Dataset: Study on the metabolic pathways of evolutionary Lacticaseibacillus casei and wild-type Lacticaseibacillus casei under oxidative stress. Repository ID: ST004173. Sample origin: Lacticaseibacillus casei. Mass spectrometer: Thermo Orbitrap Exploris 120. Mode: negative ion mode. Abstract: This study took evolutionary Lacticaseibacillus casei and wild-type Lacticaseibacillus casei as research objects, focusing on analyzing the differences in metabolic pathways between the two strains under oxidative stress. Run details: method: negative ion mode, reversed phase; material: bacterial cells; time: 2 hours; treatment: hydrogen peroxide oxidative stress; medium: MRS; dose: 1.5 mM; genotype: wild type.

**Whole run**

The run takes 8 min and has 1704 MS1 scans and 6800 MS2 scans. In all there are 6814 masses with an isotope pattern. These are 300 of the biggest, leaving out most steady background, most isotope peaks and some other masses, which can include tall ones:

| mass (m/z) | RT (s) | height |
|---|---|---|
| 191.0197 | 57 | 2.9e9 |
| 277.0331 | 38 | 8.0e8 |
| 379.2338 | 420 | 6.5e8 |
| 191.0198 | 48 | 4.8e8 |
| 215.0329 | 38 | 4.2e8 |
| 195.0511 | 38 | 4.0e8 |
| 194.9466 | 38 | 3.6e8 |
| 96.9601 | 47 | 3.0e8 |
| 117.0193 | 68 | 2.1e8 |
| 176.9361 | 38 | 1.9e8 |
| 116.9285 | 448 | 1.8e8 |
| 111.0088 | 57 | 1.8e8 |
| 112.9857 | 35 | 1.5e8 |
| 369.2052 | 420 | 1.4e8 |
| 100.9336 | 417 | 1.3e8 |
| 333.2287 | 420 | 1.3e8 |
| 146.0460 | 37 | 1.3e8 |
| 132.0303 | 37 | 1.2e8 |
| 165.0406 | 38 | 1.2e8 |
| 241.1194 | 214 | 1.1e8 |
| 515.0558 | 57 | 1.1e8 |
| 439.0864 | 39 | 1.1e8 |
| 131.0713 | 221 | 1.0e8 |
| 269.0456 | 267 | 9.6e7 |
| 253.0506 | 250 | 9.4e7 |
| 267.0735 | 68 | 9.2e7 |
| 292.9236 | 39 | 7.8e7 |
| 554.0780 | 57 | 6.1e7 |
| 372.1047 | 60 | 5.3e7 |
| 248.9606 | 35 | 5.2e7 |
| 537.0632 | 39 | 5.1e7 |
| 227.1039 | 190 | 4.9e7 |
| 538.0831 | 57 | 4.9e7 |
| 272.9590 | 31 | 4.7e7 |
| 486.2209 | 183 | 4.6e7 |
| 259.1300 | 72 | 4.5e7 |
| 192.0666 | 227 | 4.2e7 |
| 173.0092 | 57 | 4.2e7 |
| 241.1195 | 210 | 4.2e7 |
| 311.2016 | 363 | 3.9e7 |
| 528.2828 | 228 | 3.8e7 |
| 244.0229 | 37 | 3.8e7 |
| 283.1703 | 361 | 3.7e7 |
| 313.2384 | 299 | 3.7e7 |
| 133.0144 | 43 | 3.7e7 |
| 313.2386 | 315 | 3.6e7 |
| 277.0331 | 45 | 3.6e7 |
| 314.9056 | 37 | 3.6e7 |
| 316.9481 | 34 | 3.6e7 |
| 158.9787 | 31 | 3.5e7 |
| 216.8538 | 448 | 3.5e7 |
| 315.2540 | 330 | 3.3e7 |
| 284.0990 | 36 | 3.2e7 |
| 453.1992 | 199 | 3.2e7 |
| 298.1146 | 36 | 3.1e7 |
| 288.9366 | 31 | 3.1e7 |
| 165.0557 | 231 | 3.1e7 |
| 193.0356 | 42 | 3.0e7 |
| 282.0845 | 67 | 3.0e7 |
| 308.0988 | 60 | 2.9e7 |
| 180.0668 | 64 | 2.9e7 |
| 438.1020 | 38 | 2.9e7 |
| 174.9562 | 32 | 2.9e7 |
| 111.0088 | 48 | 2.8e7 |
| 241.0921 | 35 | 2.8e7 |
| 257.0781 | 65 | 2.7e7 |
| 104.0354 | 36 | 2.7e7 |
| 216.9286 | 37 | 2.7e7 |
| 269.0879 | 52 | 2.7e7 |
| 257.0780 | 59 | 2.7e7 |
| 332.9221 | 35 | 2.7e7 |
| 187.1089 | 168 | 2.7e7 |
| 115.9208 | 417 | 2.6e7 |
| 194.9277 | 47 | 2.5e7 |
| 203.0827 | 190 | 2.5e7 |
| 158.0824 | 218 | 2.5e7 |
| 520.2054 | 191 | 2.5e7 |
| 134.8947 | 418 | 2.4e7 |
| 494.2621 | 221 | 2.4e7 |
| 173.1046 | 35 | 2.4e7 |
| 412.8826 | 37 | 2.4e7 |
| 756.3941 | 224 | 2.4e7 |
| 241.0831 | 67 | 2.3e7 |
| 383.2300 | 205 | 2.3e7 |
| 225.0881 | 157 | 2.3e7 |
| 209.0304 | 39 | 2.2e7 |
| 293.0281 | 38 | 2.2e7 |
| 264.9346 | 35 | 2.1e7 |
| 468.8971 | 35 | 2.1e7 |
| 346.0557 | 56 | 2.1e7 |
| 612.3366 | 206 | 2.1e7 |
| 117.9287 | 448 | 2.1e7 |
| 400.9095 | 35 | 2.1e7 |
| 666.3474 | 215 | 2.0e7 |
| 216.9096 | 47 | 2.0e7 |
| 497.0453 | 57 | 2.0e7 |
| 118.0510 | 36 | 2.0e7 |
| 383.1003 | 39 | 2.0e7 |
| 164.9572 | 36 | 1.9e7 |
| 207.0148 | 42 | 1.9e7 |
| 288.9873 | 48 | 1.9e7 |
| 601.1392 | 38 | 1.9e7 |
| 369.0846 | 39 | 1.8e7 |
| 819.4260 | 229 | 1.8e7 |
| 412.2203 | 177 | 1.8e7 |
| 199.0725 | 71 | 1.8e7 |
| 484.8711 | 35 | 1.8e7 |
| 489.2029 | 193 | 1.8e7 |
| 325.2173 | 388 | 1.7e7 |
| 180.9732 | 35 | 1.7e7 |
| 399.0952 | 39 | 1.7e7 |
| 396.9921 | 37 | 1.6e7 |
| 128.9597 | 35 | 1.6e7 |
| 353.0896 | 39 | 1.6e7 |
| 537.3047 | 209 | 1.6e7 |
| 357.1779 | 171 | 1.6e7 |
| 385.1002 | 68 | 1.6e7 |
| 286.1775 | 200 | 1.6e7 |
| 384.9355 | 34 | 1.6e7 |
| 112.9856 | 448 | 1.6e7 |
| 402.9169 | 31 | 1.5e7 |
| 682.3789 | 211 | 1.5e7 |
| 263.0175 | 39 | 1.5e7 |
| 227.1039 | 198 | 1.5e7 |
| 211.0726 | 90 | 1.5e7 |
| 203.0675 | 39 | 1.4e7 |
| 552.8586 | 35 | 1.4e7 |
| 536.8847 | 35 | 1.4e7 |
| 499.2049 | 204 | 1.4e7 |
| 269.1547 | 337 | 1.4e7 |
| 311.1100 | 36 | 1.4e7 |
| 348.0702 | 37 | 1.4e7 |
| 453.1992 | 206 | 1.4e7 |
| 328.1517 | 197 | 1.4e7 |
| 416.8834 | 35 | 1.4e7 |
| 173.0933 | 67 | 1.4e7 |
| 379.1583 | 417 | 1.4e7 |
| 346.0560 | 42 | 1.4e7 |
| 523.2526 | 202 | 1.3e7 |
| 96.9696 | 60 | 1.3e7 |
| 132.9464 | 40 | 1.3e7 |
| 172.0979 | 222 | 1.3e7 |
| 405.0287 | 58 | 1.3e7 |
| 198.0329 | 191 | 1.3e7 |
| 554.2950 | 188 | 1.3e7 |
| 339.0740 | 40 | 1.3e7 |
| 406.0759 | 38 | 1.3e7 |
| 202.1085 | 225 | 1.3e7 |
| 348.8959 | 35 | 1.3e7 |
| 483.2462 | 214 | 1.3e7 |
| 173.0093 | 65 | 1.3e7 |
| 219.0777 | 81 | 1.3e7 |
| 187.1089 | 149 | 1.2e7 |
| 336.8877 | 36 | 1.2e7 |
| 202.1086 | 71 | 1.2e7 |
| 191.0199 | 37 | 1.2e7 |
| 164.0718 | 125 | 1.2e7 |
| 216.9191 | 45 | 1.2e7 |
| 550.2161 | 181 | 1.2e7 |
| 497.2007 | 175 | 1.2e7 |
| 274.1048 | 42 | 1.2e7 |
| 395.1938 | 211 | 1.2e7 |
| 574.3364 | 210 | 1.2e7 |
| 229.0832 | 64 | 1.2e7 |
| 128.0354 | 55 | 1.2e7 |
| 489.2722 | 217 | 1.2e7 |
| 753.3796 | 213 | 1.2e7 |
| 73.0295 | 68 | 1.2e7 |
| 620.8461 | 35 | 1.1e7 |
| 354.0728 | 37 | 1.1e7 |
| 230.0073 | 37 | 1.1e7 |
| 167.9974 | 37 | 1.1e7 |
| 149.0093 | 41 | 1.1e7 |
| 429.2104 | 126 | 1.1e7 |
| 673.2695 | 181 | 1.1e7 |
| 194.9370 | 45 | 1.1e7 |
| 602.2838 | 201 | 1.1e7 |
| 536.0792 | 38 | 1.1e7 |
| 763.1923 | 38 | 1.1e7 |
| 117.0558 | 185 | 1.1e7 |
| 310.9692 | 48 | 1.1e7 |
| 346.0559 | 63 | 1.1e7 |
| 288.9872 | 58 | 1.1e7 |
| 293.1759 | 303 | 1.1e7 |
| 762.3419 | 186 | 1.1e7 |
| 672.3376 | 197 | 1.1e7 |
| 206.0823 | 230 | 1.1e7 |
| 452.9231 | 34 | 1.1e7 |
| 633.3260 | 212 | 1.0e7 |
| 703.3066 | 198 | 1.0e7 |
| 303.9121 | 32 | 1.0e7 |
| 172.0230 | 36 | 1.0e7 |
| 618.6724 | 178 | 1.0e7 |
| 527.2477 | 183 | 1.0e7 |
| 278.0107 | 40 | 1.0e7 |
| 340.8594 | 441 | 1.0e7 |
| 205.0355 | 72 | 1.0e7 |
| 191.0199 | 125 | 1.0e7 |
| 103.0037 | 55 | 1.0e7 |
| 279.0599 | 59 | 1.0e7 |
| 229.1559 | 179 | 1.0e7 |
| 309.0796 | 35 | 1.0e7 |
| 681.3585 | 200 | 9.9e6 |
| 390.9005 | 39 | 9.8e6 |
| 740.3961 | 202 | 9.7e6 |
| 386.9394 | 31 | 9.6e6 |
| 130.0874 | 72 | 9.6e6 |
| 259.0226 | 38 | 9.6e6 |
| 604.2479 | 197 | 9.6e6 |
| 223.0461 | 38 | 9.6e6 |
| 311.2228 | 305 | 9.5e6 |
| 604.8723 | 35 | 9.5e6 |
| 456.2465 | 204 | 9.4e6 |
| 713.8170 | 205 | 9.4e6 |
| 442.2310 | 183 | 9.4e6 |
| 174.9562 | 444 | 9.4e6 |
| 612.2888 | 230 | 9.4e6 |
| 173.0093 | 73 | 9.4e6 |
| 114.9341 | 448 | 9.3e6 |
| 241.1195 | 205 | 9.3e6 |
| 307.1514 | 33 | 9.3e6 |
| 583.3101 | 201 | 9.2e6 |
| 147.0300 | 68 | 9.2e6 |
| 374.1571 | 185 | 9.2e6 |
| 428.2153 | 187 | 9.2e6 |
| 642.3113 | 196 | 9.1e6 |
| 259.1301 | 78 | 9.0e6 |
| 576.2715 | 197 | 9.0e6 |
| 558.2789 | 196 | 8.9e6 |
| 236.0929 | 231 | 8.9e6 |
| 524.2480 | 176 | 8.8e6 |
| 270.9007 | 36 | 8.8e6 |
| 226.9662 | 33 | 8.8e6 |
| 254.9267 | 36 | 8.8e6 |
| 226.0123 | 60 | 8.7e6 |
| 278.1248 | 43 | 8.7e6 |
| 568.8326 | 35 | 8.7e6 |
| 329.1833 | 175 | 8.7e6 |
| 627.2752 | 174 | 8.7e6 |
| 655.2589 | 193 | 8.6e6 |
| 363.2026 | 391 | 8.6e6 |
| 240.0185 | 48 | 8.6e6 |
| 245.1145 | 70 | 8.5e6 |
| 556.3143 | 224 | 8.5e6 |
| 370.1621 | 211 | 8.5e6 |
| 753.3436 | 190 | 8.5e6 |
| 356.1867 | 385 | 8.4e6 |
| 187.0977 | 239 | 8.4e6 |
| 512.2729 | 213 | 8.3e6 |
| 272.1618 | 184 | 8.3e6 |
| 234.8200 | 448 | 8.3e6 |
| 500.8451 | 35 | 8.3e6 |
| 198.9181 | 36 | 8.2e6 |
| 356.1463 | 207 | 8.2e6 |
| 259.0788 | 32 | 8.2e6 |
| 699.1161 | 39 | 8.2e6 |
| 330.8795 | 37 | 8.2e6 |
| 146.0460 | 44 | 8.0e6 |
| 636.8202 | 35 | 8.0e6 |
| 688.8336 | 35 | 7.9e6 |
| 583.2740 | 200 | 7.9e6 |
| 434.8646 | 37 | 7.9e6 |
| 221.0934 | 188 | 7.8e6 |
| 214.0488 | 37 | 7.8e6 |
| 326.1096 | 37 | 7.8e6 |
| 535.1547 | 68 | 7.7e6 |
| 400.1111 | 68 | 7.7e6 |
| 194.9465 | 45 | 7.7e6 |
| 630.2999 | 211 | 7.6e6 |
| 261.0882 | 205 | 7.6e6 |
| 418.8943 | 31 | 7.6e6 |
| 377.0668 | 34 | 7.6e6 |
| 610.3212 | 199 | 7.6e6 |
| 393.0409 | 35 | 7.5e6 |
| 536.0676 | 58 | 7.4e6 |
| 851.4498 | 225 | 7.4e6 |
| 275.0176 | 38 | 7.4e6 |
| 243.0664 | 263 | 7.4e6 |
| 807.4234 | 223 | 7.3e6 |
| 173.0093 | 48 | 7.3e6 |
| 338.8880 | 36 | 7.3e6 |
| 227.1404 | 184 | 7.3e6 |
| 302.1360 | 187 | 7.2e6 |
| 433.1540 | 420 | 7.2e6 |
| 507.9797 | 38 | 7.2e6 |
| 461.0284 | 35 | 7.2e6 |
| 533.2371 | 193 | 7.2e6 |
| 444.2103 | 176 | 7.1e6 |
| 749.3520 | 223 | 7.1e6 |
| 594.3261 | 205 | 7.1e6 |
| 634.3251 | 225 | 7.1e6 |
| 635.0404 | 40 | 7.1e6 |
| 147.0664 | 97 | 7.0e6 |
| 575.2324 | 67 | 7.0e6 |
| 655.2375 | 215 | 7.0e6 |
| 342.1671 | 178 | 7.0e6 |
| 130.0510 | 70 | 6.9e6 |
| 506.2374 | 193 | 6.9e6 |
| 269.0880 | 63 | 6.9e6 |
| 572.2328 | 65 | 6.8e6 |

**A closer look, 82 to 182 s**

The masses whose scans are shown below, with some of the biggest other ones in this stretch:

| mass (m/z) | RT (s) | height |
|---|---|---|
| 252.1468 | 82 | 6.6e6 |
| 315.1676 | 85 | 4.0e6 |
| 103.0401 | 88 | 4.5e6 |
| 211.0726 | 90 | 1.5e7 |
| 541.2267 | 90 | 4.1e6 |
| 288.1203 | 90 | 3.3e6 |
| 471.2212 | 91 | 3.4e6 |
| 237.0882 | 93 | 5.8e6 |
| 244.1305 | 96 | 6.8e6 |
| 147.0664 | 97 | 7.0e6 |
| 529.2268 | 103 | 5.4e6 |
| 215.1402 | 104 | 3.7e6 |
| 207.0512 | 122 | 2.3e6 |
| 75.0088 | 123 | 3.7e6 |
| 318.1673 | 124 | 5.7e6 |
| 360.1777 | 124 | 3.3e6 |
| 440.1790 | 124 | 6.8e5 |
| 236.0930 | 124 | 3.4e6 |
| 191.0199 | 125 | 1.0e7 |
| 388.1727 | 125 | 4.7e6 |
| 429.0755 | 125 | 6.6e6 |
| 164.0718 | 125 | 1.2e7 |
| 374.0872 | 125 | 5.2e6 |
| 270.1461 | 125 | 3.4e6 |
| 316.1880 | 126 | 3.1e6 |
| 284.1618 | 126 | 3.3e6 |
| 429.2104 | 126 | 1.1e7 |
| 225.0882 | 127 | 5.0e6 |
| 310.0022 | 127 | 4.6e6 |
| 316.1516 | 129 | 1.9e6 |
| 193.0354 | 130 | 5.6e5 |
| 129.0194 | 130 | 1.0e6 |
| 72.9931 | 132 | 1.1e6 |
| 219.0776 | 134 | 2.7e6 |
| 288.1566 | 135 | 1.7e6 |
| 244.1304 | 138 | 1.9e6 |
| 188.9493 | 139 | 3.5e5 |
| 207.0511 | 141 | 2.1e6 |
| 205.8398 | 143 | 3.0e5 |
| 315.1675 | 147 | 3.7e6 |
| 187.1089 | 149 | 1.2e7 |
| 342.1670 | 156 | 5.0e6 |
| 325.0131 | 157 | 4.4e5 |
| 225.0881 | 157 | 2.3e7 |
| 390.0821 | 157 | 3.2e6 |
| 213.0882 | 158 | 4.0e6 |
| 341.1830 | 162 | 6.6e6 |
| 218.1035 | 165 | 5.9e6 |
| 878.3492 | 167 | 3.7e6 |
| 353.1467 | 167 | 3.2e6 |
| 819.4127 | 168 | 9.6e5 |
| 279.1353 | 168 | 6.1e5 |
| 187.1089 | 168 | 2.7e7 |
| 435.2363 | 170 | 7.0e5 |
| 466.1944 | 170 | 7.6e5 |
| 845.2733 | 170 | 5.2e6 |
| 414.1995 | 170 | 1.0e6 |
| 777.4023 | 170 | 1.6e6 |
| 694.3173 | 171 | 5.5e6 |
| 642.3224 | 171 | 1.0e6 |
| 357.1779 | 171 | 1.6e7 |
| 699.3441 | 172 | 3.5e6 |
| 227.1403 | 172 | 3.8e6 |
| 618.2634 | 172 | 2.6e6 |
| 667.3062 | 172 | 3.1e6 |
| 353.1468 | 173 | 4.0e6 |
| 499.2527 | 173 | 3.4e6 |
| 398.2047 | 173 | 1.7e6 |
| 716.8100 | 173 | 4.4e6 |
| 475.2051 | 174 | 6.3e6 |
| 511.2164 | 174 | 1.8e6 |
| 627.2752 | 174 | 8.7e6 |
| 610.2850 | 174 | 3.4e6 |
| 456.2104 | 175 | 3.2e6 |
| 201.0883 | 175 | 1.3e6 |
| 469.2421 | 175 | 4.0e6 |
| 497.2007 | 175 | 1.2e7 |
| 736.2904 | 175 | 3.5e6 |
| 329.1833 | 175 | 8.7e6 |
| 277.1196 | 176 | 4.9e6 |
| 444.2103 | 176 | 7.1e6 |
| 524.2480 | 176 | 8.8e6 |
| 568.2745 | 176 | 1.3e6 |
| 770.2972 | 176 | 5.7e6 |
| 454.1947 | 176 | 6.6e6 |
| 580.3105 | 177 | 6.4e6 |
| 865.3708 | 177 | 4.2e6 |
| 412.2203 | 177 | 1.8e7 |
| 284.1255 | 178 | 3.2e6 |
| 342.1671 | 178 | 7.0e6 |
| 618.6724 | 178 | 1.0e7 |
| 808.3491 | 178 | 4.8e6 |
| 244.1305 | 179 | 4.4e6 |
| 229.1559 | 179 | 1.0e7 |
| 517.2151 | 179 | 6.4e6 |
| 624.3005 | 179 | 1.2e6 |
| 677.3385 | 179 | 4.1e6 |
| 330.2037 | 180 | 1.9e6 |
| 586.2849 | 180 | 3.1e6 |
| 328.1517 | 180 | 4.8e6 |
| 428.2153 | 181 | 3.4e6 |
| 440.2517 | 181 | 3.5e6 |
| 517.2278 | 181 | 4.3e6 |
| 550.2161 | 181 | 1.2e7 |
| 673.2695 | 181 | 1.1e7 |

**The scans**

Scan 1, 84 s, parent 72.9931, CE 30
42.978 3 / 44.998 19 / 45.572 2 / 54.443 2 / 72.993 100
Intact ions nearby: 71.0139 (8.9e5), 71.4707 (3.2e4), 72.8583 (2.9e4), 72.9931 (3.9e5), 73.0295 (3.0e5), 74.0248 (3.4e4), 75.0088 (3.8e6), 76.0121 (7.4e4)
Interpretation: Ion formula C2HO3-; adduct and structure open. (p = 1.00).
Assigned peaks:
  44.998 = CHO2- (loss of CO)
  72.993 = C2HO3- (precursor)
Candidates for C2H2O3 [M-H]-, with the chance of each:
  glyoxylate, O=CC(=O)O: 0.11
  other: 0.89

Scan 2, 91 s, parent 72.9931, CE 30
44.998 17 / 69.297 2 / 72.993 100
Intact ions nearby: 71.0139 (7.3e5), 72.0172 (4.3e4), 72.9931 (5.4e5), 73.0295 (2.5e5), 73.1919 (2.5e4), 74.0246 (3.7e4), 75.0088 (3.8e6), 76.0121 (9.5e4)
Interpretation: Likely formula C2H2O3 ([M-H]-, ion C2HO3-). This scan alone may not settle the call. (p = 0.71).
Assigned peaks:
  44.998 = CHO2- (loss of CO)
  72.993 = C2HO3- (precursor)
Candidates for C2H2O3 [M-H]-, with the chance of each:
  glyoxylate, O=CC(=O)O: 0.38
  3-hydroxyoxiran-2-one, O=C1OC1O: 0.04
  2,4-dioxabicyclo[1.1.0]butan-1-ol, OC12OC1O2: 0.04
  other: 0.54

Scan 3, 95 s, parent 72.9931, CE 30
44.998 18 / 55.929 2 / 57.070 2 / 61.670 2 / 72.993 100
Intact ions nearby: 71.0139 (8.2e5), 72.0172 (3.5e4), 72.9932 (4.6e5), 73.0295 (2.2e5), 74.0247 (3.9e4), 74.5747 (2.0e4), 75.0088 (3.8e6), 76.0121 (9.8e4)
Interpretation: Ion formula C2HO3-; adduct and structure open. (p = 1.00).
Assigned peaks:
  44.998 = CHO2- (loss of CO)
  72.993 = C2HO3- (precursor)
Candidates for C2H2O3 [M-H]-, with the chance of each:
  glyoxylate, O=CC(=O)O: 0.24
  other: 0.76

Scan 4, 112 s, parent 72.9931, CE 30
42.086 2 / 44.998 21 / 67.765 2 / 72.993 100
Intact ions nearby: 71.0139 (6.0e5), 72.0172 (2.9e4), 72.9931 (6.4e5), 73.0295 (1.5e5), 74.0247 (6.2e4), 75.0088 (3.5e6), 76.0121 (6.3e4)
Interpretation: [M-H]- of C2H2O3; best candidate, uncertain: glyoxylate, O=CC(=O)O. This scan alone may not settle the call. (p = 0.51).
Assigned peaks:
  44.998 = CHO2- (loss of CO)
  72.993 = C2HO3- (precursor)
Candidates for C2H2O3 [M-H]-, with the chance of each:
  glyoxylate, O=CC(=O)O: 0.51
  2,4-dioxabicyclo[1.1.0]butan-1-ol, OC12OC1O2: 0.07
  3-hydroxyoxiran-2-one, O=C1OC1O: 0.04
  dioxet-3-ol, Oc1coo1: 0.04
  other: 0.34

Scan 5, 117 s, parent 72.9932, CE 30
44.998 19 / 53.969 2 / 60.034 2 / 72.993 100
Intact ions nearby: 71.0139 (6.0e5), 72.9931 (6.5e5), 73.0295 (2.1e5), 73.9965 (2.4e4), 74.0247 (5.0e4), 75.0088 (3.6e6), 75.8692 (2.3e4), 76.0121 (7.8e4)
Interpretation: Likely formula C2H2O3 ([M-H]-, ion C2HO3-). (p = 0.99).
Assigned peaks:
  44.998 = CHO2- (loss of CO)
  72.993 = C2HO3- (precursor)
Candidates for C2H2O3 [M-H]-, with the chance of each:
  glyoxylate, O=CC(=O)O: 0.34
  2,4-dioxabicyclo[1.1.0]butan-1-ol, OC12OC1O2: 0.07
  3-hydroxyoxiran-2-one, O=C1OC1O: 0.04
  dioxet-3-ol, Oc1coo1: 0.04
  other: 0.51

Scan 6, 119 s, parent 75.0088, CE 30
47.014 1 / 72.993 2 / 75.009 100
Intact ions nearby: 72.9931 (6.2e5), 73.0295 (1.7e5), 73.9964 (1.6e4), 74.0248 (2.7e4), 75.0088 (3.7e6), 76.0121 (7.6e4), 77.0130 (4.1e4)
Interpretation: Ion formula C2H3O3-; adduct and structure open. May be an in-source fragment.

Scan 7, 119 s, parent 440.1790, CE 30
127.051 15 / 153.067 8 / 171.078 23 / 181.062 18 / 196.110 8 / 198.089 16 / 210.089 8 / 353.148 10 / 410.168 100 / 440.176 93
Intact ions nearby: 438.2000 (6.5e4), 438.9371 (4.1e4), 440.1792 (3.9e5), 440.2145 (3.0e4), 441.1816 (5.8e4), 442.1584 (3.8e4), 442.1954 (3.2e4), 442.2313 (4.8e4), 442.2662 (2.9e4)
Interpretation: Neutral losses: CH2O to 410.168. Fragments with one fitting formula: 153.067 C7H9N2O2-, 127.051 C5H7N2O2-. Ranked ion formulas (unconfirmed): C18H26N5O8- 0.48.

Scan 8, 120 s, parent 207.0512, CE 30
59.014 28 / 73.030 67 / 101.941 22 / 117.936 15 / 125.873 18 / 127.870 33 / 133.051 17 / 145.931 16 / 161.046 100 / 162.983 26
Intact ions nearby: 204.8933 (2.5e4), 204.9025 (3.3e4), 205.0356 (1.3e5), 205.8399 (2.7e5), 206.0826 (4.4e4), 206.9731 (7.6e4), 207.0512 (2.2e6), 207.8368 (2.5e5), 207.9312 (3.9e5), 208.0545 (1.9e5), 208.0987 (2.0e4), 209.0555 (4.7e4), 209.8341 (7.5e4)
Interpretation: Ion formula C7H11O7-; adduct and structure open. This scan alone may not settle the call. (p = 0.96).
Assigned peaks:
  59.014 = C2H3O2-
  73.030 = C3H5O2-
  133.051 = C5H9O4- (loss of C2H2O3)
  161.046 = C6H9O5- (loss of CH2O2)

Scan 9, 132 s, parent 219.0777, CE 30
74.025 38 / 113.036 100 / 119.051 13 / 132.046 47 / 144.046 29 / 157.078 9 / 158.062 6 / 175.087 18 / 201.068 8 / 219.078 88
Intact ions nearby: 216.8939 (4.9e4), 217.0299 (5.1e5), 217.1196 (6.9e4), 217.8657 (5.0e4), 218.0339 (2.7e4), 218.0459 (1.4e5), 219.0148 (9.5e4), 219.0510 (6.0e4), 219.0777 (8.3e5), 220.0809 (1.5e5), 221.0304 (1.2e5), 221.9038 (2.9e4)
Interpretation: Ion formula C11H11N2O3-; adduct and structure open. (p = 1.00).
Assigned peaks:
  74.025 = C2H4NO2-
  113.036 = C4H5N2O2-
  119.051 = C8H7O-
  132.046 = C8H6NO- (loss of C3H5NO2)
  144.046 = C9H6NO- (loss of C2H5NO2)
  157.078 = C10H9N2- (loss of CH2O3)
  158.062 = C10H8NO- (loss of CH3NO2)
  175.087 = C10H11N2O- (loss of CO2)
  219.078 = C11H11N2O3- (precursor)

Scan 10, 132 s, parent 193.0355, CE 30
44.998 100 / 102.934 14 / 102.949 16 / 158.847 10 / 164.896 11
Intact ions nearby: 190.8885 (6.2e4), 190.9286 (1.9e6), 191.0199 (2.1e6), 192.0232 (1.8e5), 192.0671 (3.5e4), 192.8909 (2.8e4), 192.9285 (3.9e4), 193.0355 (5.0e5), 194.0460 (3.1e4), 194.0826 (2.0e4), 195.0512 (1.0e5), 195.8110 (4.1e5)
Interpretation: Ion formula C6H9O7-; adduct and structure open. (p = 0.97).
Assigned peaks:
  44.998 = CHO2-

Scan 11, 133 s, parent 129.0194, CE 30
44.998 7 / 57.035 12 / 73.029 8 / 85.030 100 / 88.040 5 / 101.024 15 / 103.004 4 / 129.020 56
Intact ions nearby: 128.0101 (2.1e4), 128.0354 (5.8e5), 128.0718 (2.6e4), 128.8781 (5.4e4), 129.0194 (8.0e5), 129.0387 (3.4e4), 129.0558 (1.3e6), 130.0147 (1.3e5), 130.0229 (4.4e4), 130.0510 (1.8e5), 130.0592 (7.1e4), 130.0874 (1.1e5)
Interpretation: Likely formula C5H6O4 ([M-H]-, ion C5H5O4-). (p = 0.97).
Assigned peaks:
  44.998 = CHO2- (loss of C4H4O2)
  57.035 = C3H5O- (loss of C2O3)
  73.029 = C3H5O2- (loss of C2O2)
  85.030 = C4H5O2- (loss of CO2)
  101.024 = C4H5O3- (loss of CO)
  103.004 = C3H3O4- (loss of C2H2)
  129.020 = C5H5O4- (precursor)
Candidates for C5H6O4 [M-H]-, with the chance of each:
  Citraconic acid, CC(=CC(=O)O)C(=O)O: 0.16
  2-methyl-3,4-dioxobutanoic acid, CC(C(=O)O)C(=O)C=O: 0.07
  O=C1CCC(C(=O)O)O1: 0.04
  2,5-dioxopentanoic acid, O=CCCC(=O)C(=O)O: 0.04
  other: 0.69

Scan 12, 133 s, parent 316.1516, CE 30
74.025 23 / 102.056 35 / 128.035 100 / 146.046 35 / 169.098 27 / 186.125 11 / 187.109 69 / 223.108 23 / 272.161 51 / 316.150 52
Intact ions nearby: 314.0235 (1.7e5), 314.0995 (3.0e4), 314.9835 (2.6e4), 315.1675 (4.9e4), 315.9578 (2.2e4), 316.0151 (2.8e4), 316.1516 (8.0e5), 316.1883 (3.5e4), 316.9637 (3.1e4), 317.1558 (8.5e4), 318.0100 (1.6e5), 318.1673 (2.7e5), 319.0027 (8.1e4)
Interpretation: Ion formula C13H22N3O6-; adduct and structure open. (p = 1.00).
Assigned peaks:
  74.025 = C2H4NO2-
  102.056 = C4H8NO2-
  128.035 = C5H6NO3-
  146.046 = C5H8NO4-
  169.098 = C8H13N2O2-
  186.125 = C8H16N3O2-
  187.109 = C8H15N2O3-
  223.108 = C11H15N2O3- (loss of C2H7NO3)
  272.161 = C12H22N3O4- (loss of CO2)
  316.150 = C13H22N3O6- (precursor)

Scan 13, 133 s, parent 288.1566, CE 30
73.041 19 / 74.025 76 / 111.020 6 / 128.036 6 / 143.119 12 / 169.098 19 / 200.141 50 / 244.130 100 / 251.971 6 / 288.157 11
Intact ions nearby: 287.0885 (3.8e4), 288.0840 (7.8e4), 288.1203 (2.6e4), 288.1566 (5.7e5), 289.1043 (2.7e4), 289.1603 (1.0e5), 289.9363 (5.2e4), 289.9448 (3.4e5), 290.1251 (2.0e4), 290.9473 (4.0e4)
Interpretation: Likely formula C12H23N3O5 ([M-H]-, ion C12H22N3O5-). (p = 1.00).
Assigned peaks:
  73.041 = C2H5N2O-
  74.025 = C2H4NO2-
  111.020 = C4H3N2O2-
  128.036 = C5H6NO3-
  143.119 = C7H15N2O-
  169.098 = C8H13N2O2-
  200.141 = C9H18N3O2- (loss of C3H4O3)
  244.130 = C10H18N3O4- (loss of C2H4O)
  288.157 = C12H22N3O5- (precursor)
Candidates for C12H23N3O5 [M-H]-, with the chance of each:
  Gly-Ile-Thr, CCC(C)C(NC(=O)CN)C(=O)NC(C(=O)O)C(C)O: 0.09
  Leu-Gly-Thr, CC(C)CC(N)C(=O)NCC(=O)NC(C(=O)O)C(C)O: 0.05
  Gly-Leu-Thr, CC(C)CC(NC(=O)CN)C(=O)NC(C(=O)O)C(C)O: 0.03
  other: 0.83

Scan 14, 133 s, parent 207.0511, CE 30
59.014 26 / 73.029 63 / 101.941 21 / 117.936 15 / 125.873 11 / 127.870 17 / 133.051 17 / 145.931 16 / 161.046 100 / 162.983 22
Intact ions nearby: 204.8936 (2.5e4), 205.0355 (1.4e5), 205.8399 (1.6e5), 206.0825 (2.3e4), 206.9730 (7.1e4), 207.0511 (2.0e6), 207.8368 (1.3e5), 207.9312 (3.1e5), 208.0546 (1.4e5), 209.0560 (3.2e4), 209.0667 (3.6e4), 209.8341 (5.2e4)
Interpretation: Ion formula C7H11O7-; adduct and structure open. (p = 1.00).
Assigned peaks:
  59.014 = C2H3O2-
  73.029 = C3H5O2-
  133.051 = C5H9O4- (loss of C2H2O3)
  161.046 = C6H9O5- (loss of CH2O2)

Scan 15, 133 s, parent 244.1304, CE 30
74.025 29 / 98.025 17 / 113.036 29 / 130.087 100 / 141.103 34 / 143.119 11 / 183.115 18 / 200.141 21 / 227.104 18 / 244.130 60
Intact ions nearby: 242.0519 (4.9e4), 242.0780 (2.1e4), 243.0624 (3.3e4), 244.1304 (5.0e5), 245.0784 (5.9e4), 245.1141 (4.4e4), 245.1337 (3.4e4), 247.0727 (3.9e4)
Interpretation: Ion formula C10H18N3O4-; adduct and structure open. (p = 1.00). Likely class: Carboxylic acids and derivatives.
Assigned peaks:
  74.025 = C2H4NO2-
  98.025 = C4H4NO2-
  113.036 = C4H5N2O2-
  130.087 = C6H12NO2-
  141.103 = C7H13N2O-
  143.119 = C7H15N2O-
  183.115 = C9H15N2O2- (loss of CH3NO2)
  200.141 = C9H18N3O2- (loss of CO2)
  227.104 = C10H15N2O4- (loss of NH3)
  244.130 = C10H18N3O4- (precursor)

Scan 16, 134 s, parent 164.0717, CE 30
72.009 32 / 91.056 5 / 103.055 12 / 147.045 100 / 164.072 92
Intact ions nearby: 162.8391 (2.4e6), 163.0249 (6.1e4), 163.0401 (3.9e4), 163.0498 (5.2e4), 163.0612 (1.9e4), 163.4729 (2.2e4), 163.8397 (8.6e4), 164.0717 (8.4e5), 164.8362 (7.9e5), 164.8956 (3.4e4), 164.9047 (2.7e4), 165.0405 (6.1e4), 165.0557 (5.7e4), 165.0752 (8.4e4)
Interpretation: [M-H]- of C9H11NO2: Phenylalanine, NC(Cc1ccccc1)C(=O)O. (p = 0.97). Likely class: Carboxylic acids and derivatives.
Assigned peaks:
  72.009 = C2H2NO2- (loss of C7H8)
  91.056 = C7H7- (loss of C2H3NO2)
  103.055 = C8H7- (loss of CH3NO2)
  147.045 = C9H7O2- (loss of NH3)
  164.072 = C9H10NO2- (precursor)
Candidates for C9H11NO2 [M-H]-, with the chance of each:
  Phenylalanine, NC(Cc1ccccc1)C(=O)O: 0.97
  other: 0.03

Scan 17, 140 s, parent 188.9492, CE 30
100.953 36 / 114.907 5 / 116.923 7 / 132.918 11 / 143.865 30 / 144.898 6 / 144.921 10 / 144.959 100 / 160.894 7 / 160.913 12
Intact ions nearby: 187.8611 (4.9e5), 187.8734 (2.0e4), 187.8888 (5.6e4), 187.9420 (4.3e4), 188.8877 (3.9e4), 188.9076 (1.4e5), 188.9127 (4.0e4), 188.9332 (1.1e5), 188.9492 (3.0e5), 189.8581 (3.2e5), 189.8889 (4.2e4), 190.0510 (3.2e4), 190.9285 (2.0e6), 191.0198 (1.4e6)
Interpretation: Likely inorganic or metal-containing ion. (p = 0.80) The spectrum may be mixed.

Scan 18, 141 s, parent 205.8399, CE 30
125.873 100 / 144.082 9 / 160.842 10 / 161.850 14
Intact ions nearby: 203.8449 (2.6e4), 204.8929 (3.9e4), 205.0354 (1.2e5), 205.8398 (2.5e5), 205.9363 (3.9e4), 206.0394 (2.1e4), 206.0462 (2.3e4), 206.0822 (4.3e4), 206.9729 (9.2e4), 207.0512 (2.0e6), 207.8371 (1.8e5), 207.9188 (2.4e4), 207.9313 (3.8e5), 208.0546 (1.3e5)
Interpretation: Likely inorganic or metal-containing ion. (p = 0.80)

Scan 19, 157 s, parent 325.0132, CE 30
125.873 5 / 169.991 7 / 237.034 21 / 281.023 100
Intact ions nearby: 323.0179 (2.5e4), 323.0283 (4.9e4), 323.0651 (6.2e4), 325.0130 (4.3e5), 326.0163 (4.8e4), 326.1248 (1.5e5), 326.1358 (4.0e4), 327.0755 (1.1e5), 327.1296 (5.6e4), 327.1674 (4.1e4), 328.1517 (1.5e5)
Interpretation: Neutral losses: CO2 to 281.023. Ranked ion formulas (unconfirmed): C12H9N2O7S- 0.44.

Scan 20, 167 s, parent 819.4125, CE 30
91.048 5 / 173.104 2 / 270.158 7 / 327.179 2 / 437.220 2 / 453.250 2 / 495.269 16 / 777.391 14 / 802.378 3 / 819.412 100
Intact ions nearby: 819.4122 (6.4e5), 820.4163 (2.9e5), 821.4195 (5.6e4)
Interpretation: Likely formula C35H56N12O11 ([M-H]-, ion C35H55N12O11-). (p = 0.94). Likely class: Polypeptides.
Assigned peaks:
  173.104 = C6H13N4O2-
  270.158 = C11H20N5O3-
  327.179 = C13H23N6O4-
  777.391 = C34H53N10O11- (loss of CH2N2)
  819.412 = C35H55N12O11- (precursor)

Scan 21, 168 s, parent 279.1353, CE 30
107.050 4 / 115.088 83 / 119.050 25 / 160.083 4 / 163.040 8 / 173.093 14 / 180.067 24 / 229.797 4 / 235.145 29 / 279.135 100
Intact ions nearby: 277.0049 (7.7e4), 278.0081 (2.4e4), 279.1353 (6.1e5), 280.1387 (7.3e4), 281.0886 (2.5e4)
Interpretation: Putatively Val-Tyr (C14H20N2O4, [M-H]-): CC(C)C(N)C(=O)NC(Cc1ccc(O)cc1)C(=O)O. Class: Organic acids and derivatives / Carboxylic acids and derivatives.
Assigned peaks:
  107.050 = C7H7O-
  115.088 = C5H11N2O-
  119.050 = C8H7O-
  163.040 = C9H7O3-
  173.093 = C7H13N2O3-
  180.067 = C9H10NO3- (loss of C5H9NO)
  235.145 = C13H19N2O2- (loss of CO2)
  279.135 = C14H19N2O4- (precursor)

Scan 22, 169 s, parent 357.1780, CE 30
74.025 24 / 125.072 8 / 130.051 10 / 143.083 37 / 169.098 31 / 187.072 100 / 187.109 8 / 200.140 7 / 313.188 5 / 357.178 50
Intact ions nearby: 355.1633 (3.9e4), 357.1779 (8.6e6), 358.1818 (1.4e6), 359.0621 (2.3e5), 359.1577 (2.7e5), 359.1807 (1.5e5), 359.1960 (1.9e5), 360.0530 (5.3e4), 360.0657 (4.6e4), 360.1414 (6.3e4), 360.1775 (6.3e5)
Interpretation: Ion formula C15H25N4O6-; adduct and structure open. (p = 0.99). Likely class: Carboxylic acids and derivatives.
Assigned peaks:
  74.025 = C2H4NO2-
  125.072 = C6H9N2O-
  130.051 = C5H8NO3-
  143.083 = C6H11N2O2-
  169.098 = C8H13N2O2-
  187.072 = C7H11N2O4-
  187.109 = C8H15N2O3-
  200.140 = C9H18N3O2-
  313.188 = C14H25N4O4- (loss of CO2)
  357.178 = C15H25N4O6- (precursor)

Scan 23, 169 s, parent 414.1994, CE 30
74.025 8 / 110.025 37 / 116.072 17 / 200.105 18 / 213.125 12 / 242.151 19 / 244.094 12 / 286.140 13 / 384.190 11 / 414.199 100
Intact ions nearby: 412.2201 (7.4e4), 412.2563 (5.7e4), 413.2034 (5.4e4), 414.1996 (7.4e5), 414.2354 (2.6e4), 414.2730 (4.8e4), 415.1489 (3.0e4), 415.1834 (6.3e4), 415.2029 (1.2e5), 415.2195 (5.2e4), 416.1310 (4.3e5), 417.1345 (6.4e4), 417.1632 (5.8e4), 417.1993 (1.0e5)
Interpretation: Likely formula C17H29N5O7 ([M-H]-, ion C17H28N5O7-). (p = 0.96).
Assigned peaks:
  74.025 = C2H4NO2-
  110.025 = C5H4NO2-
  116.072 = C5H10NO2-
  200.105 = C8H14N3O3-
  213.125 = C10H17N2O3-
  242.151 = C11H20N3O3-
  244.094 = C9H14N3O5-
  286.140 = C12H20N3O5-
  384.190 = C16H26N5O6- (loss of CH2O)
  414.199 = C17H28N5O7- (precursor)

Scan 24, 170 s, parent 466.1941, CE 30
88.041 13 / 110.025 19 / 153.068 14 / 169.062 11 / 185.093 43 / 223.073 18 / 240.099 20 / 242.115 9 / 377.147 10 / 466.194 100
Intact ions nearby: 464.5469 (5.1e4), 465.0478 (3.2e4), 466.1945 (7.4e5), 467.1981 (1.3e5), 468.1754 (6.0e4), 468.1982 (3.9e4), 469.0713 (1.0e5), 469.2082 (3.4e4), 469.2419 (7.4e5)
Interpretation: Ion formula C20H28N5O8-; adduct and structure open. (p = 0.97). Likely class: Polypeptides.
Assigned peaks:
  88.041 = C3H6NO2-
  110.025 = C5H4NO2-
  153.068 = C7H9N2O2-
  169.062 = C7H9N2O3-
  185.093 = C8H13N2O3-
  223.073 = C10H11N2O4-
  240.099 = C10H14N3O4-
  242.115 = C10H16N3O4-
  377.147 = C17H21N4O6- (loss of C3H7NO2)
  466.194 = C20H28N5O8- (precursor)

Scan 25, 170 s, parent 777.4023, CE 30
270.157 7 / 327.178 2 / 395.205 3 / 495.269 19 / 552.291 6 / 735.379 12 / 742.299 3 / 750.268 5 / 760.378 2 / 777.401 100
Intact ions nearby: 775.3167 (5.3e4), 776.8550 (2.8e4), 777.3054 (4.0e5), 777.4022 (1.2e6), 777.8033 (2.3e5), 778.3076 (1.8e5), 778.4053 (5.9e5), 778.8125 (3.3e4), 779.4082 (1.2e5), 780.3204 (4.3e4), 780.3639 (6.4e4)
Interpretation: Likely formula C33H54N12O10 ([M-H]-, ion C33H53N12O10-). (p = 0.93). Likely class: Polypeptides.
Assigned peaks:
  270.157 = C11H20N5O3-
  395.205 = C17H27N6O5-
  552.291 = C23H38N9O7-
  735.379 = C32H51N10O10- (loss of CH2N2)
  777.401 = C33H53N12O10- (precursor)

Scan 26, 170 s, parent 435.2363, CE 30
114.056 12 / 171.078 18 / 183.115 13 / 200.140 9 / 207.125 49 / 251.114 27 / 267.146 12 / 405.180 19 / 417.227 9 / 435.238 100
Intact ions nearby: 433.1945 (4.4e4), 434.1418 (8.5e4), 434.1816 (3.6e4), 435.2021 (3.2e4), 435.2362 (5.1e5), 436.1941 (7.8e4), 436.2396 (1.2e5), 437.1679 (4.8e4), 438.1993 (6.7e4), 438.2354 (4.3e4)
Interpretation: Likely formula C20H32N6O5 ([M-H]-, ion C20H31N6O5-). (p = 0.95).
Assigned peaks:
  114.056 = C5H8NO2-
  171.078 = C7H11N2O3-
  200.140 = C9H18N3O2-
  207.125 = C10H15N4O-
  267.146 = C12H19N4O3-
  435.238 = C20H31N6O5- (precursor)

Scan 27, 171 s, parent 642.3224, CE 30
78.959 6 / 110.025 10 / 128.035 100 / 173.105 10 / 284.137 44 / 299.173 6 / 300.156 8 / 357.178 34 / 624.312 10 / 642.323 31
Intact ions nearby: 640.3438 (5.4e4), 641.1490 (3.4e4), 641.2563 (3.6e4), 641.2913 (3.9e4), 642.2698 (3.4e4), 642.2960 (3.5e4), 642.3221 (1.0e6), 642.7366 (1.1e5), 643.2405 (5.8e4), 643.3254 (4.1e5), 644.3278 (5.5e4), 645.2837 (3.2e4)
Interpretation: Ion formula C26H44N9O10-; adduct and structure open. (p = 0.99).
Assigned peaks:
  110.025 = C5H4NO2-
  128.035 = C5H6NO3-
  173.105 = C6H13N4O2-
  299.173 = C13H23N4O4-
  300.156 = C13H22N3O5-
  357.178 = C15H25N4O6-
  624.312 = C26H42N9O9- (loss of H2O)
  642.323 = C26H44N9O10- (precursor)

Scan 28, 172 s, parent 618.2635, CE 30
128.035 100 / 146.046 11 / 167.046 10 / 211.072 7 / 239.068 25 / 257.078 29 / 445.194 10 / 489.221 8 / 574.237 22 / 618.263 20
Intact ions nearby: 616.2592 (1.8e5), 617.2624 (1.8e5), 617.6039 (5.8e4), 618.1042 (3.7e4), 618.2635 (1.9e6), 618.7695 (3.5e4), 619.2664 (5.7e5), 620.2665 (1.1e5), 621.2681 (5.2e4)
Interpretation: Likely formula C25H41N5O13 ([M-H]-, ion C25H40N5O13-). (p = 0.99). Likely class: Polypeptides.
Assigned peaks:
  128.035 = C5H6NO3-
  146.046 = C5H8NO4-
  167.046 = C7H7N2O3-
  211.072 = C9H11N2O4-
  239.068 = C10H11N2O5-
  257.078 = C10H13N2O6-
  489.221 = C20H33N4O10-
  574.237 = C23H36N5O12- (loss of C2H4O)
  618.263 = C25H40N5O13- (precursor)

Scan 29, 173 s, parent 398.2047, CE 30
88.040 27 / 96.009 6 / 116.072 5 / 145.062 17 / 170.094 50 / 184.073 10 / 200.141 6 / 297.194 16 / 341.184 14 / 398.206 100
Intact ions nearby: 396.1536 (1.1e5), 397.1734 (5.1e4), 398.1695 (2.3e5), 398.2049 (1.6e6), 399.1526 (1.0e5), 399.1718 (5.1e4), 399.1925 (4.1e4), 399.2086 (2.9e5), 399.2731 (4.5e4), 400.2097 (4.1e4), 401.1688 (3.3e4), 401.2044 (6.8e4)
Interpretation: Likely formula C17H29N5O6 ([M-H]-, ion C17H28N5O6-). (p = 0.96). Likely class: Polypeptides.
Assigned peaks:
  88.040 = C3H6NO2-
  96.009 = C4H2NO2-
  116.072 = C5H10NO2-
  145.062 = C5H9N2O3-
  170.094 = C7H12N3O2-
  184.073 = C7H10N3O3-
  200.141 = C9H18N3O2-
  297.194 = C14H25N4O3-
  341.184 = C15H25N4O5- (loss of C2H3NO)
  398.206 = C17H28N5O6- (precursor)
Candidates for C17H29N5O6 [M-H]-, with the chance of each:
  CC(NC(=O)CNC(=O)C(NC(=O)C1CCCN1C(=O)CN)C(C)C)C(=O)O (in silico): 0.21
  other: 0.79

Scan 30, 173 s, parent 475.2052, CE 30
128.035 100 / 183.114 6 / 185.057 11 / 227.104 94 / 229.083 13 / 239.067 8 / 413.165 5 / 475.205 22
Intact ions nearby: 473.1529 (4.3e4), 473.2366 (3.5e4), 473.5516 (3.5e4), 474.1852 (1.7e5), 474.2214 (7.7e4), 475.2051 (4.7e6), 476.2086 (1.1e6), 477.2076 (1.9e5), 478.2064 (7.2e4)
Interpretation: Likely formula C19H32N4O10 ([M-H]-, ion C19H31N4O10-). (p = 0.99). Likely class: Polypeptides.
Assigned peaks:
  128.035 = C5H6NO3-
  183.114 = C9H15N2O2-
  185.057 = C7H9N2O4-
  227.104 = C10H15N2O4-
  229.083 = C9H13N2O5-
  239.067 = C10H11N2O5-
  475.205 = C19H31N4O10- (precursor)
Candidates for C19H32N4O10 [M-H]-, with the chance of each:
  CC(C)C(NC(=O)C(CCC(=O)O)NC(=O)C(CCC(=O)O)NC(=O)C(N)C(C)O)C(=O)O (in silico): 0.19
  other: 0.81

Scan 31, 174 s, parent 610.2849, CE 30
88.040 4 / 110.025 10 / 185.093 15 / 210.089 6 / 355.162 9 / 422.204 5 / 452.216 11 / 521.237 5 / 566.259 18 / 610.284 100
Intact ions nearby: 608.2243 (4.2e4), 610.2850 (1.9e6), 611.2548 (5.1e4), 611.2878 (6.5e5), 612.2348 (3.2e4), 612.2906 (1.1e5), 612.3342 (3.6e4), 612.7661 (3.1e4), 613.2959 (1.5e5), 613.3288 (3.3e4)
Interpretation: Likely formula C26H41N7O10 ([M-H]-, ion C26H40N7O10-). (p = 0.94). Likely class: Polypeptides.
Assigned peaks:
  88.040 = C3H6NO2-
  110.025 = C5H4NO2-
  185.093 = C8H13N2O3-
  210.089 = C9H12N3O3-
  452.216 = C20H30N5O7-
  521.237 = C23H33N6O8- (loss of C3H7NO2)
  566.259 = C24H36N7O9- (loss of C2H4O)
  610.284 = C26H40N7O10- (precursor)

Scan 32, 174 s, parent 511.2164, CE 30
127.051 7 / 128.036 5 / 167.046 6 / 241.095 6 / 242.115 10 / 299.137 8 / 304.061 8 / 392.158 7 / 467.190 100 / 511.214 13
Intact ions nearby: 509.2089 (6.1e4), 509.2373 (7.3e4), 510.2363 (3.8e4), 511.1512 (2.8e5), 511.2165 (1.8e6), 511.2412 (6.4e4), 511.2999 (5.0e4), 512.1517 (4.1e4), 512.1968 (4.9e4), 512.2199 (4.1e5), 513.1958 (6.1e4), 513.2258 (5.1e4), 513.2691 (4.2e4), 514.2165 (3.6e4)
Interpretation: Likely formula C21H32N6O9 ([M-H]-, ion C21H31N6O9-). (p = 1.00). Likely class: Polypeptides.
Assigned peaks:
  127.051 = C5H7N2O2-
  128.036 = C5H6NO3-
  167.046 = C7H7N2O3-
  241.095 = C9H13N4O4-
  242.115 = C10H16N3O4-
  299.137 = C12H19N4O5-
  304.061 = C18H10NO4-
  392.158 = C17H22N5O6-
  467.190 = C19H27N6O8- (loss of C2H4O)
  511.214 = C21H31N6O9- (precursor)

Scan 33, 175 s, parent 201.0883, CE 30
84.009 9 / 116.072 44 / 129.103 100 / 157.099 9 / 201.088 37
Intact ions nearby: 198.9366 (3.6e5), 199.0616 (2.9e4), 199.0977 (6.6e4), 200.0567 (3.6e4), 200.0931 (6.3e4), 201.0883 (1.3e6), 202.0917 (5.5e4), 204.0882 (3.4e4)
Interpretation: Ion formula C8H13N2O4-; adduct and structure open. (p = 1.00). Likely class: Carboxylic acids and derivatives.
Assigned peaks:
  84.009 = C3H2NO2-
  116.072 = C5H10NO2- (loss of C3H3NO2)
  129.103 = C6H13N2O- (loss of C2O3)
  157.099 = C7H13N2O2- (loss of CO2)
  201.088 = C8H13N2O4- (precursor)

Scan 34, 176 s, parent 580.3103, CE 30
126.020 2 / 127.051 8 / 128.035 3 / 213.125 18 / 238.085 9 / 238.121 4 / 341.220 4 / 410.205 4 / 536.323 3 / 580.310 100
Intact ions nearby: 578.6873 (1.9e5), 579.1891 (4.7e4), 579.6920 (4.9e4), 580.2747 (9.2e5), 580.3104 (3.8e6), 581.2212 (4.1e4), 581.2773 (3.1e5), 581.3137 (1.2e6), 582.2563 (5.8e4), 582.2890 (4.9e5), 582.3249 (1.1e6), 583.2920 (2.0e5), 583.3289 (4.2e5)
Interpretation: Ion formula C26H42N7O8-; adduct and structure open. (p = 0.98). Likely class: Polypeptides.
Assigned peaks:
  126.020 = C5H4NO3-
  127.051 = C5H7N2O2-
  128.035 = C5H6NO3-
  213.125 = C10H17N2O3-
  238.085 = C11H8N7-
  341.220 = C16H29N4O4-
  410.205 = C18H28N5O6-
  580.310 = C26H42N7O8- (precursor)

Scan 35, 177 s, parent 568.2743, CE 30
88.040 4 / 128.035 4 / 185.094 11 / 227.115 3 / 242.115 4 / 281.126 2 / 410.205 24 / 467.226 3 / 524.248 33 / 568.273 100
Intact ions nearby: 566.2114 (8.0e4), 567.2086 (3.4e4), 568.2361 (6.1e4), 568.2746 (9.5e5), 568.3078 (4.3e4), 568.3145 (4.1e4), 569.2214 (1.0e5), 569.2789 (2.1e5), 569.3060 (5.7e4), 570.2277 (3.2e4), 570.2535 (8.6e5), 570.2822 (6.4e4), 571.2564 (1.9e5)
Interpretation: Likely formula C24H39N7O9 ([M-H]-, ion C24H38N7O9-). (p = 0.97). Likely class: Polypeptides.
Assigned peaks:
  88.040 = C3H6NO2-
  128.035 = C5H6NO3-
  185.094 = C8H13N2O3-
  227.115 = C9H15N4O3-
  242.115 = C10H16N3O4-
  281.126 = C12H17N4O4-
  410.205 = C18H28N5O6-
  467.226 = C20H31N6O7-
  524.248 = C22H34N7O8- (loss of C2H4O)
  568.273 = C24H38N7O9- (precursor)

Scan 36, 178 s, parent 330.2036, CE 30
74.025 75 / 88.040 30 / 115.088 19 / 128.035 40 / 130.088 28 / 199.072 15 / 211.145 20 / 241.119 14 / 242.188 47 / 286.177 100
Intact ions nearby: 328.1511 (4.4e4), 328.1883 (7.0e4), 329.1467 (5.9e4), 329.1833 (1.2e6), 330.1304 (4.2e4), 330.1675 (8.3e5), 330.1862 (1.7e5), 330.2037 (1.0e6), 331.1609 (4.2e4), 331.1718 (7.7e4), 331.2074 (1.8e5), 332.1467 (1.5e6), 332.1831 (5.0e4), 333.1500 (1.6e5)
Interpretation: Likely formula C15H29N3O5 ([M-H]-, ion C15H28N3O5-). (p = 0.95).
Assigned peaks:
  74.025 = C2H4NO2-
  88.040 = C3H6NO2-
  115.088 = C5H11N2O-
  128.035 = C5H6NO3-
  130.088 = C6H12NO2-
  199.072 = C8H11N2O4-
  211.145 = C11H19N2O2-
  241.119 = C11H17N2O4- (loss of C4H11NO)
  242.188 = C12H24N3O2- (loss of C3H4O3)
  286.177 = C13H24N3O4- (loss of C2H4O)

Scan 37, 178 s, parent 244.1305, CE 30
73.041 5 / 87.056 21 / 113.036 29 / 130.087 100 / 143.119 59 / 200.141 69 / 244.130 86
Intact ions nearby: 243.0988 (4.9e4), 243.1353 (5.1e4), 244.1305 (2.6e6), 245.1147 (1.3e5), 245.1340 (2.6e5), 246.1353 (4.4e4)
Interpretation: Level 3: related to the [M-H]- ion of Gly-Gly-Gly, NCC(=O)NCC(=O)NCC(=O)O, with +C4H8 (+56.0626 Da). That gives C10H19N3O4 ([M-H]-). The formula is firmer than the structure.
Assigned peaks:
  73.041 = C2H5N2O-
  87.056 = C3H7N2O-
  113.036 = C4H5N2O2-
  130.087 = C6H12NO2-
  143.119 = C7H15N2O-
  200.141 = C9H18N3O2- (loss of CO2)
  244.130 = C10H18N3O4- (precursor)

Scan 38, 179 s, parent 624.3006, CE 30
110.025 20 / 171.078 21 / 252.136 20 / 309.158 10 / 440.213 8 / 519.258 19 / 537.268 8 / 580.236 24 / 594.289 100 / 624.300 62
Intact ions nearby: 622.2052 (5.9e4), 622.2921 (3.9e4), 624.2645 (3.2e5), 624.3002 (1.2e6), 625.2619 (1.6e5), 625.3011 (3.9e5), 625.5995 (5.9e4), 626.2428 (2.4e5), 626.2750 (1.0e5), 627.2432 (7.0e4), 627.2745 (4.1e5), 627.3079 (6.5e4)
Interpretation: Likely formula C27H43N7O10 ([M-H]-, ion C27H42N7O10-). This scan alone may not settle the call. (p = 0.77).
Assigned peaks:
  110.025 = C5H4NO2-
  171.078 = C7H11N2O3-
  252.136 = C12H18N3O3-
  309.158 = C14H21N4O4-
  519.258 = C24H35N6O7-
  537.268 = C24H37N6O8- (loss of C3H5NO2)
  580.236 = C24H34N7O10- (loss of C3H8)
  594.289 = C26H40N7O9- (loss of CH2O)
  624.300 = C27H42N7O10- (precursor)

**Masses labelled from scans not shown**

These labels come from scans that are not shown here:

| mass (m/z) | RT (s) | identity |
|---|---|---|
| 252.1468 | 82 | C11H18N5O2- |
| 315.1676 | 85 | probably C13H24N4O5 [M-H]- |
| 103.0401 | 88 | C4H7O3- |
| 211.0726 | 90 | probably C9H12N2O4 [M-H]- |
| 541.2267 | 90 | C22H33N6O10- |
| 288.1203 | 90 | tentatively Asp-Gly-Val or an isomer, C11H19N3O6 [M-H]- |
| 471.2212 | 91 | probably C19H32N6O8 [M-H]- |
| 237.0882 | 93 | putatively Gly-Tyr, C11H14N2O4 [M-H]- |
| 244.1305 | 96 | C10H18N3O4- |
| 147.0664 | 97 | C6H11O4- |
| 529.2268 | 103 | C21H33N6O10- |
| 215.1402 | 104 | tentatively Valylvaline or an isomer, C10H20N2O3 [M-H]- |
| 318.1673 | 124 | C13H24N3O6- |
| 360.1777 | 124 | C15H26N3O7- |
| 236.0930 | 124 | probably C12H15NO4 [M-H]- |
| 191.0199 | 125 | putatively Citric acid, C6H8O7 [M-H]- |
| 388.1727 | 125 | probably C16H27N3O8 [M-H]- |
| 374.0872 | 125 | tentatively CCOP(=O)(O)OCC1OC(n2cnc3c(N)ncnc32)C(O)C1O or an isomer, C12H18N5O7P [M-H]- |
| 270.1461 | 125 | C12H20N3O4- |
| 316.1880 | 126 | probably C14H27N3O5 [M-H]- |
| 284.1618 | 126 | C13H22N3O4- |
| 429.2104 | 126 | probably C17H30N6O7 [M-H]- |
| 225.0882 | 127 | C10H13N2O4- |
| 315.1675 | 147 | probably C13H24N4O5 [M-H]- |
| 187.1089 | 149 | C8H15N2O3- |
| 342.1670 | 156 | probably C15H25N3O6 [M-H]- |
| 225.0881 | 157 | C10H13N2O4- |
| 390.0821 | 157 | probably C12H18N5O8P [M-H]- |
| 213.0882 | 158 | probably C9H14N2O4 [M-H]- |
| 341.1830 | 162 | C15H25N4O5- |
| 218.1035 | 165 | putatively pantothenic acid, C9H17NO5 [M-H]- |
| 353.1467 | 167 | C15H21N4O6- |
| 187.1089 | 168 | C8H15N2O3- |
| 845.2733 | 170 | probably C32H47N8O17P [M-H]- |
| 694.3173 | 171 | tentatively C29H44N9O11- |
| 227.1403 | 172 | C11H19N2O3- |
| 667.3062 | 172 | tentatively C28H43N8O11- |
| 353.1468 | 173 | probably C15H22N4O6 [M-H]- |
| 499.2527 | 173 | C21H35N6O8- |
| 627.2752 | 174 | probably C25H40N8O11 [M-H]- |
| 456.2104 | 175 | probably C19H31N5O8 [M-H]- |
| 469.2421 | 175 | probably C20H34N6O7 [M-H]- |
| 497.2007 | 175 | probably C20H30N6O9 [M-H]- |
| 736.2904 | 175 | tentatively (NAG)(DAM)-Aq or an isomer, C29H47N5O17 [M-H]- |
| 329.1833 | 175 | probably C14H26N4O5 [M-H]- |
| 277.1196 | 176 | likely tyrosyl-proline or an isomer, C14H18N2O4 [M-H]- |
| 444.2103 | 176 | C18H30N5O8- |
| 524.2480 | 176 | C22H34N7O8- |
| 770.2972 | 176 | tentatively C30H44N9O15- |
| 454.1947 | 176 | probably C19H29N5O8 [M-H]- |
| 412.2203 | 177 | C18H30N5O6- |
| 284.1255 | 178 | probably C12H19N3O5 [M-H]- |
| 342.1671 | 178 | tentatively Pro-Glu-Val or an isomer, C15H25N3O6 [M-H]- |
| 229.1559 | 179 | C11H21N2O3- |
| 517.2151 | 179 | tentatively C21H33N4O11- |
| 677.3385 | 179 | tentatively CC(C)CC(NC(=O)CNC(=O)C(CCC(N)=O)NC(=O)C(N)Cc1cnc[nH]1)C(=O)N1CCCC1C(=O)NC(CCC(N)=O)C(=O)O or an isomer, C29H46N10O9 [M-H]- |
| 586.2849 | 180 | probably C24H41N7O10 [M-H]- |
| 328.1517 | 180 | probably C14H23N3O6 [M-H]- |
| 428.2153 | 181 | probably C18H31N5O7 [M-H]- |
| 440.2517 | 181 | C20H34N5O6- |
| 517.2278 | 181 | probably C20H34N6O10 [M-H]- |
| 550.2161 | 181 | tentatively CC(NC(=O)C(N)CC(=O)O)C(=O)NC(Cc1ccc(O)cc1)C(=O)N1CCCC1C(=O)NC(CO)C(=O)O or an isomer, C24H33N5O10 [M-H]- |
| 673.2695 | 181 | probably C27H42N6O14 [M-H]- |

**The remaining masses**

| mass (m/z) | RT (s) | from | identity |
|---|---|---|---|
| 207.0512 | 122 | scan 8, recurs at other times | probably C7H11O7- (perhaps background, or a peak's tail) |
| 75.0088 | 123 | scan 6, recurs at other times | probably C2H3O3- (perhaps background, or a peak's tail) |
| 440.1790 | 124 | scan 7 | unassigned |
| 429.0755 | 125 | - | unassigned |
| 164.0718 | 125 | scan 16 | Phenylalanine, C9H11NO2 [M-H]- |
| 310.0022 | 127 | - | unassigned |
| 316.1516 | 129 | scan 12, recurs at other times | C13H22N3O6- (perhaps background, or a peak's tail) |
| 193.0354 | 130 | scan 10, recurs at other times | C6H9O7- (perhaps background, or a peak's tail) |
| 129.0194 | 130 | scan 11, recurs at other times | probably C5H6O4 [M-H]- (perhaps background, or a peak's tail) |
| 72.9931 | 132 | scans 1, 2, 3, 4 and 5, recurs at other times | tentatively glyoxylate, C2H2O3 [M-H]- (perhaps background, or a peak's tail) |
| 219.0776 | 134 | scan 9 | C11H11N2O3- |
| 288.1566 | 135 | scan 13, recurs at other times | probably C12H23N3O5 [M-H]- (perhaps background, or a peak's tail) |
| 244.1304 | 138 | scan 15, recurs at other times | C10H18N3O4- (perhaps background, or a peak's tail) |
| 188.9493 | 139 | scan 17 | probably an inorganic or metal-containing ion |
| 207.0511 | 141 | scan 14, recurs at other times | C7H11O7- (perhaps background, or a peak's tail) |
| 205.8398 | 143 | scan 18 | probably an inorganic or metal-containing ion |
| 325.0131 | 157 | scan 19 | unassigned |
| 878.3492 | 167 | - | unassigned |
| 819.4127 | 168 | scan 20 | probably C35H56N12O11 [M-H]- |
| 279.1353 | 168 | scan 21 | putatively Val-Tyr, C14H20N2O4 [M-H]- |
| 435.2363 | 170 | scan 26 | probably C20H32N6O5 [M-H]- |
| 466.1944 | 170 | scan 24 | C20H28N5O8- |
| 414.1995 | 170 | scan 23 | probably C17H29N5O7 [M-H]- |
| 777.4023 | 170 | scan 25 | probably C33H54N12O10 [M-H]- |
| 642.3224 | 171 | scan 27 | C26H44N9O10- |
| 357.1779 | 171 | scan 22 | C15H25N4O6- |
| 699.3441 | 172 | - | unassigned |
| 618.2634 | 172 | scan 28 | probably C25H41N5O13 [M-H]- |
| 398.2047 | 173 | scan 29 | probably C17H29N5O6 [M-H]- |
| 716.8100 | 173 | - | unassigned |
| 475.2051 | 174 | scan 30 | probably C19H32N4O10 [M-H]- |
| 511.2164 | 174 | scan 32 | probably C21H32N6O9 [M-H]- |
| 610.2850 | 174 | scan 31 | probably C26H41N7O10 [M-H]- |
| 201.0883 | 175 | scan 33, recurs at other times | C8H13N2O4- (perhaps background, or a peak's tail) |
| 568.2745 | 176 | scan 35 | probably C24H39N7O9 [M-H]- |
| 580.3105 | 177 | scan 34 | C26H42N7O8- |
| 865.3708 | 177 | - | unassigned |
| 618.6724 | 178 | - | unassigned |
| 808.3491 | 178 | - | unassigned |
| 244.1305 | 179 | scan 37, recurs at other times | probably C10H19N3O4 [M-H]- (perhaps background, or a peak's tail) |
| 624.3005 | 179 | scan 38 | probably C27H43N7O10 [M-H]- |
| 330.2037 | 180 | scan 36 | probably C15H29N3O5 [M-H]- |